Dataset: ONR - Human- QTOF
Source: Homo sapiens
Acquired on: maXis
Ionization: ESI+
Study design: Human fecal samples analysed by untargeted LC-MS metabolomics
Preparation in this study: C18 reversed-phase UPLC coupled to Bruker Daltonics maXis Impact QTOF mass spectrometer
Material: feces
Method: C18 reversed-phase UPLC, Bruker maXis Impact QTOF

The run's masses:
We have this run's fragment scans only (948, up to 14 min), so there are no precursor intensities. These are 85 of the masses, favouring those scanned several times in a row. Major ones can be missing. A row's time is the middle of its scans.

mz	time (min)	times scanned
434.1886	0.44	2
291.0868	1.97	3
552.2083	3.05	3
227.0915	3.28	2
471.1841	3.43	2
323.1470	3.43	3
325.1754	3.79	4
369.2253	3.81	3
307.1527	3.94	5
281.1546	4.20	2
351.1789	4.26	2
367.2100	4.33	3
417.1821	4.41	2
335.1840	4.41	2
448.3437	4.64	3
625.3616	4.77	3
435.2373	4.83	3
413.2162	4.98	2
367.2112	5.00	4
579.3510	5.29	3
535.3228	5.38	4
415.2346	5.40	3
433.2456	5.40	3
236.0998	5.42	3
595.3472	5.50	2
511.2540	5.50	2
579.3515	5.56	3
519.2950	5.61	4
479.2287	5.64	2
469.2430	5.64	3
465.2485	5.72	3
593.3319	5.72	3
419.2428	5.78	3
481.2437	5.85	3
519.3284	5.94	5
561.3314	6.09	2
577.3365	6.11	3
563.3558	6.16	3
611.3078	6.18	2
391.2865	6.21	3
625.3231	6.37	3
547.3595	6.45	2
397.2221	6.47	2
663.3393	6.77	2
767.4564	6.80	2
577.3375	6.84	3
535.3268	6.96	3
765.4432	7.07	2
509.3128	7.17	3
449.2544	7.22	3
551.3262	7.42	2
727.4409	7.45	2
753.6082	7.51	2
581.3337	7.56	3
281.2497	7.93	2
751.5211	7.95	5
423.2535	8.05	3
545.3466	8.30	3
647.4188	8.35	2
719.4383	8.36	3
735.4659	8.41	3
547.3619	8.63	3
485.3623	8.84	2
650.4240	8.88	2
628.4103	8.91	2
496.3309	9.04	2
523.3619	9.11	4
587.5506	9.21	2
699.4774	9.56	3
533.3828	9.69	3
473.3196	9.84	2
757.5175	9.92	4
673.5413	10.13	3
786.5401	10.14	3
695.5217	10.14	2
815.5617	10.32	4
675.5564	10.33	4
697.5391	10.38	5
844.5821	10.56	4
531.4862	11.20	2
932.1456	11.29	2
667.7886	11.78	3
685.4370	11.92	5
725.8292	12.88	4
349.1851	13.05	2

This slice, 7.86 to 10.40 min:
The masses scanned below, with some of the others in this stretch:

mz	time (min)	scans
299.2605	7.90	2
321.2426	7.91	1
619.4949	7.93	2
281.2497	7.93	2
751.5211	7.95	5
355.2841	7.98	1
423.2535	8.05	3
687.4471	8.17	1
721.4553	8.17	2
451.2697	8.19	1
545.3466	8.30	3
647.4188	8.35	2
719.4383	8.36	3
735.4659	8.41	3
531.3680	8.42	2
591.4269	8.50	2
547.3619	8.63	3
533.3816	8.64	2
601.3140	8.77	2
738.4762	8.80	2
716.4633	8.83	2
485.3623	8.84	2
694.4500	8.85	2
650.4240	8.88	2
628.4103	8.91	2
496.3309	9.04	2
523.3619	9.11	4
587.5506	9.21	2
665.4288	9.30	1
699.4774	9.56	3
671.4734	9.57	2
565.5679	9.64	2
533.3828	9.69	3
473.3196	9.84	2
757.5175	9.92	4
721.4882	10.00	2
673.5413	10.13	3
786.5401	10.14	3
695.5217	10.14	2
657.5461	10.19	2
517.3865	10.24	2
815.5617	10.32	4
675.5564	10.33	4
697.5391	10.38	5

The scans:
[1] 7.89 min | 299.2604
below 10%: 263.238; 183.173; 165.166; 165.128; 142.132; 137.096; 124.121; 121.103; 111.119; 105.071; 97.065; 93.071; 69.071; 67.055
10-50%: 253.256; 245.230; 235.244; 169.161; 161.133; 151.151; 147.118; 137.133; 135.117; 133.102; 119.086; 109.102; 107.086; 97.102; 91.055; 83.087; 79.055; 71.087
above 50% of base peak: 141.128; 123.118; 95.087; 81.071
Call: Assigned ions: 141.128 C9H17O+, 123.118 C9H15+, 109.102 C8H13+, 95.087 C7H11+, 81.071 C6H9+, 71.087 C5H11+. [M+H]+ of C18H34O3; best candidate, uncertain: 10-Oxooctadecanoic acid, CCCCCCCCC(=O)CCCCCCCCC(=O)O. Class: Fatty Acyls.
Possible structures for C18H34O3 [M+H]+ (probability): 10-Oxooctadecanoic acid, CCCCCCCCC(=O)CCCCCCCCC(=O)O (0.65) | not listed (0.35)

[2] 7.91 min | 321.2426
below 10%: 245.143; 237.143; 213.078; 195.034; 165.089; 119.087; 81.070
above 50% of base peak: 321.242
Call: Comes out with scan 1, and the two masses fit one molecule, C18H34O3, as [M+H]+ there and [M+Na]+ here. From this scan alone: Best ion formula, uncertain: C20H33O3+. A better scan would help confirm this.

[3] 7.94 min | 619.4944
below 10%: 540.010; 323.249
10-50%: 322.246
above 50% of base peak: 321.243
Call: Comes out with scan 1, and the two masses fit one molecule, C18H34O3, as [M+H]+ there and [2M+Na]+ here. So this ion is probably C36H68NaO6+.

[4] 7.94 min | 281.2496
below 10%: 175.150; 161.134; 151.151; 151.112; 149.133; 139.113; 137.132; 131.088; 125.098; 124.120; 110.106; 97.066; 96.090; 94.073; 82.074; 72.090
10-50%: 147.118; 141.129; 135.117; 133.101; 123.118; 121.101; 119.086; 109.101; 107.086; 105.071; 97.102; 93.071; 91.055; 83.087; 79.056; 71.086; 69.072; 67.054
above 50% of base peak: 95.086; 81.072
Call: Elutes with scan 1, and the two masses fit one molecule, C18H34O3, as [M+H]+ there and [M+H-H2O]+ here. Fragments: 95.086 C7H11+, 81.072 C6H9+. Tentatively the lipid FA 18:1;O (C18H34O3, [M+H-H2O]+).

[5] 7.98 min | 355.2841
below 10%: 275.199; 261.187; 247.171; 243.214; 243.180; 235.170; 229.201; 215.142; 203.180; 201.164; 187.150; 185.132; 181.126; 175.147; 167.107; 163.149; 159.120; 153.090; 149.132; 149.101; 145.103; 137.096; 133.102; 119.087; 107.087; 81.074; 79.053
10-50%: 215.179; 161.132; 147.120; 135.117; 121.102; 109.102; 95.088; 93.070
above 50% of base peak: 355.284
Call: Likely formula C21H38O4 ([M+H]+, ion C21H39O4+). A better scan would help confirm this.

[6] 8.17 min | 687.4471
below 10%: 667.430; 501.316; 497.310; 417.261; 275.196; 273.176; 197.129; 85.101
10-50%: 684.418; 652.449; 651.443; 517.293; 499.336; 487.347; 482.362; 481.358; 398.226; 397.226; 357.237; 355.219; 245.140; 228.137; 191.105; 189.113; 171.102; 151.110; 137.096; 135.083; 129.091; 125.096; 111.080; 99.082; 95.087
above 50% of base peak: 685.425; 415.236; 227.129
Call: By mass alone: 95.087 C7H11+, 85.101 C6H13+.

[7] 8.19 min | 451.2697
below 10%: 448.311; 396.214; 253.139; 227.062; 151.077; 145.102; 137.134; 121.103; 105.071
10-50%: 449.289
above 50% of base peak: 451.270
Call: By mass alone: 121.103 C9H13+, 105.071 C8H9+.

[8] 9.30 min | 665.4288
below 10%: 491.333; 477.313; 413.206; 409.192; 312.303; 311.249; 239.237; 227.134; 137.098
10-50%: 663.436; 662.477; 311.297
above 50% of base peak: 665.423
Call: Best ion formula, uncertain: C35H62NaO10+. Another ion of the same compound would help confirm this.

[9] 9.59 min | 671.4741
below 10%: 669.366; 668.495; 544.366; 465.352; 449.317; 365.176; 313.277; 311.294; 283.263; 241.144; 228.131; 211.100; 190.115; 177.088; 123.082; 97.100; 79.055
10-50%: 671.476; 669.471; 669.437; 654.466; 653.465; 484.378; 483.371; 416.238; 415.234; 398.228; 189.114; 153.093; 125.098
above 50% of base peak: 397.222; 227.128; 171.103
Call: Fragment formulas: 227.128 C12H19O4+, 171.103 C9H15O3+. Best ion formula, uncertain: C37H67O10+.

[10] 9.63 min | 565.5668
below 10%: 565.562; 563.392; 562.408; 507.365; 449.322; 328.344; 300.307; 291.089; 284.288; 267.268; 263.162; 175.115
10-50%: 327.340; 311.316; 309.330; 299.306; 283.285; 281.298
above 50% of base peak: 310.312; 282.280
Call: Likely N-[2-(hexadecanoylamino)ethyl]octadecanamide, CCCCCCCCCCCCCCCCCC(=O)NCCNC(=O)CCCCCCCCCCCCCCC or a close isomer (C36H72N2O2, [M+H]+). Class: Fatty Acyls.

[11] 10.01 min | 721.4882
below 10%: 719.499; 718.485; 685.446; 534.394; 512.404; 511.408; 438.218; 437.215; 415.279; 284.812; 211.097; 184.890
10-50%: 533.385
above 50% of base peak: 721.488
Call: Best ion formula, uncertain: C39H70NaO10+.

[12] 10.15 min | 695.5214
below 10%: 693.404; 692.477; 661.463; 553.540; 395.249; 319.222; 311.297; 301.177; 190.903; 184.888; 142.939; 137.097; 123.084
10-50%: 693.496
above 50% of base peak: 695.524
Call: Best ion formula, uncertain: C42H72NaO6+. Another ion of the same compound would help confirm this.

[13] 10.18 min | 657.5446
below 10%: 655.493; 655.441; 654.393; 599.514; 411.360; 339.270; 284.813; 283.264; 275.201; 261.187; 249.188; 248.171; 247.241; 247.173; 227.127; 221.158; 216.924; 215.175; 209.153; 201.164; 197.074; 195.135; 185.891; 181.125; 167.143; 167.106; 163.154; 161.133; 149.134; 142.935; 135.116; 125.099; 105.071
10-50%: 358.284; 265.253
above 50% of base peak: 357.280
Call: Fragment formulas: 357.280 C24H37O2+, 265.253 C18H33O+, 201.164 C15H21+, 181.125 C11H17O2+. Likely formula C42H72O5 ([M+H]+, ion C42H73O5+). Class: Steroids and steroid derivatives.

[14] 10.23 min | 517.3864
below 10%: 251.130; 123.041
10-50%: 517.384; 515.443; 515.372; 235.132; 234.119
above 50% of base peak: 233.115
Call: Fragment formulas: 251.130 C14H19O4+, 233.115 C12H18NaO3+, 123.041 C5H8NaO2+. Likely formula C30H54O5 ([M+Na]+, ion C30H54NaO5+).

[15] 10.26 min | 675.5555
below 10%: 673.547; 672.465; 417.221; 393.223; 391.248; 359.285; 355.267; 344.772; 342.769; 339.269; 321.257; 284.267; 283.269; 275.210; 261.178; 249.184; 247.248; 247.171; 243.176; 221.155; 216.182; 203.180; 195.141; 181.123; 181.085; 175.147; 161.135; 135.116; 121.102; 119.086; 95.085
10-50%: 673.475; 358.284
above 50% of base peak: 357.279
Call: Fragments: 357.279 C24H37O2+, 247.171 C16H23O2+. Likely formula C42H74O6 ([M+H]+, ion C42H75O6+). Class: Steroids and steroid derivatives.
Possible structures for C42H74O6 [M+H]+ (probability): CCCCCCC(O)CCCCCCCCCCC(=O)OC1CCC2(C)C(CCC3C2CC(O)C2(C)C(C(C)CCC(=O)O)CCC32)C1 (in silico) (0.08) | CCCCCCC(O)CCCCCCCCCCC(=O)OC1CCC2(C)C(C1)CC(O)C1C2CCC2(C)C(C(C)CCC(=O)O)CCC12 (in silico) (0.06) | not listed (0.86)

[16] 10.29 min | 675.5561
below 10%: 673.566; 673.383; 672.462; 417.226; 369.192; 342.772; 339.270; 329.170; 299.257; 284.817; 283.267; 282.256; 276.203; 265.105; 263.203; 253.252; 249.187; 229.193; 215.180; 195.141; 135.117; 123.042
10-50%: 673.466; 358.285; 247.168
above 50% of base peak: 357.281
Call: Likely formula C42H74O6 ([M+H]+, ion C42H75O6+). Class: Steroids and steroid derivatives. A better scan would help confirm this.
Possible structures for C42H74O6 [M+H]+ (probability): CCCCCCC(O)CCCCCCCCCCC(=O)OC1CCC2(C)C(CCC3C2CC(O)C2(C)C(C(C)CCC(=O)O)CCC32)C1 (in silico) (0.07) | CCCCCCC(O)CCCCCCCCCCC(=O)OC1CCC2(C)C(C1)CC(O)C1C2CCC2(C)C(C(C)CCC(=O)O)CCC12 (in silico) (0.05) | not listed (0.88)

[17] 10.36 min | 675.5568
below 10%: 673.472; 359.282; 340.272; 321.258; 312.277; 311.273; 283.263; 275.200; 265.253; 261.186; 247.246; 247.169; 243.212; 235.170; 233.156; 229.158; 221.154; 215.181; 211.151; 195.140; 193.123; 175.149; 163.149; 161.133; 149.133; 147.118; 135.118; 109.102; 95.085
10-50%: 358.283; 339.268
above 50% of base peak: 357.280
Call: Fragment formulas: 357.280 C24H37O2+, 339.268 C24H35O+, 265.253 C18H33O+, 261.186 C17H25O2+. Likely formula C42H74O6 ([M+H]+, ion C42H75O6+). Class: Steroids and steroid derivatives.
Possible structures for C42H74O6 [M+H]+ (probability): CCCCCCC(O)CCCCCCCCCCC(=O)OC1CCC2(C)C(CCC3C2CC(O)C2(C)C(C(C)CCC(=O)O)CCC32)C1 (in silico) (0.08) | CCCCCCC(O)CCCCCCCCCCC(=O)OC1CCC2(C)C(C1)CC(O)C1C2CCC2(C)C(C(C)CCC(=O)O)CCC12 (in silico) (0.06) | not listed (0.86)

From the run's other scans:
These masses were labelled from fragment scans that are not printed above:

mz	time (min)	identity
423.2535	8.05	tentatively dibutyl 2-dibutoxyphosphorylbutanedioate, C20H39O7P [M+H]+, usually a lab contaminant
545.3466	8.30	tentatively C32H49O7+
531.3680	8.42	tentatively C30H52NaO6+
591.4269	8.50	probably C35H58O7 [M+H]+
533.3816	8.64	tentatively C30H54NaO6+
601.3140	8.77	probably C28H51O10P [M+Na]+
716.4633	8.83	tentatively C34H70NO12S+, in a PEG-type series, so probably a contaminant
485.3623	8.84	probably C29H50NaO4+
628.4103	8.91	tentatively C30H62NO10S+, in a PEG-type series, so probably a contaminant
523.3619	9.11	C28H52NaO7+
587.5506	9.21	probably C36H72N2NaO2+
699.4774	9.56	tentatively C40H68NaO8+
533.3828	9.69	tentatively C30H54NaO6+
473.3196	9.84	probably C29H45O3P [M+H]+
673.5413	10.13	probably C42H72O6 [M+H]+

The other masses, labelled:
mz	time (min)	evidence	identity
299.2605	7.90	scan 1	tentatively 10-Oxooctadecanoic acid, C18H34O3 [M+H]+
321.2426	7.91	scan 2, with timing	tentatively C20H33O3+, though it may just be [M+Na]+ of the molecule that gives 299.2605 (tentatively 10-Oxooctadecanoic acid)
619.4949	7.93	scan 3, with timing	probably [2M+Na]+ of the molecule that gives 299.2605 (tentatively 10-Oxooctadecanoic acid)
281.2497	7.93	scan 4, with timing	probably [M+H-H2O]+ of the molecule that gives 299.2605 (tentatively 10-Oxooctadecanoic acid)
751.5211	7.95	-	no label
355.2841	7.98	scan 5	probably C21H38O4 [M+H]+
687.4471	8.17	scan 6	no label
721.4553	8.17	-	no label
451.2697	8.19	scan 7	no label
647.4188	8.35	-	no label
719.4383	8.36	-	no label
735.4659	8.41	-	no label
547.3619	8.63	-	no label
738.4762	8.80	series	likely an ethoxylated polymer, one of a series with steps of C2H4O
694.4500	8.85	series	likely an ethoxylated polymer, one of a series with steps of C2H4O
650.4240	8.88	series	likely an ethoxylated polymer, one of a series with steps of C2H4O
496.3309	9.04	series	likely an ethoxylated polymer, one of a series with steps of C2H4O
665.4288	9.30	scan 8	tentatively C35H62NaO10+
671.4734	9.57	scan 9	tentatively C37H67O10+
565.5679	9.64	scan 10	likely N-[2-(hexadecanoylamino)ethyl]octadecanamide or an isomer, C36H72N2O2 [M+H]+, usually a lab contaminant
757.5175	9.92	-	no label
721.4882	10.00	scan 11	tentatively C39H70NaO10+
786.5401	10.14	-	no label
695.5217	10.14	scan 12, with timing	probably [M+Na]+ of the molecule that gives 673.5413 (C42H72O6)
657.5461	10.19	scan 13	probably C42H72O5 [M+H]+
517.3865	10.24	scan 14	probably C30H54O5 [M+Na]+
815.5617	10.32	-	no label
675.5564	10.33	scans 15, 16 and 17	probably C42H74O6 [M+H]+
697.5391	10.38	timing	probably [M+Na]+ of the molecule that gives 675.5564 (C42H74O6)

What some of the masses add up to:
- At 7.90 min, 3 masses probably come from one molecule, tentatively 10-Oxooctadecanoic acid (C18H34O3): 299.2605 [M+H]+, 281.2497 [M+H-H2O]+ and 619.4949 [2M+Na]+.
- At 10.13 min, 2 masses probably come from one molecule, C42H72O6: 673.5413 [M+H]+ and 695.5217 [M+Na]+.
- At 10.33 min, 2 masses probably come from one molecule, C42H74O6: 675.5564 [M+H]+ and 697.5391 [M+Na]+.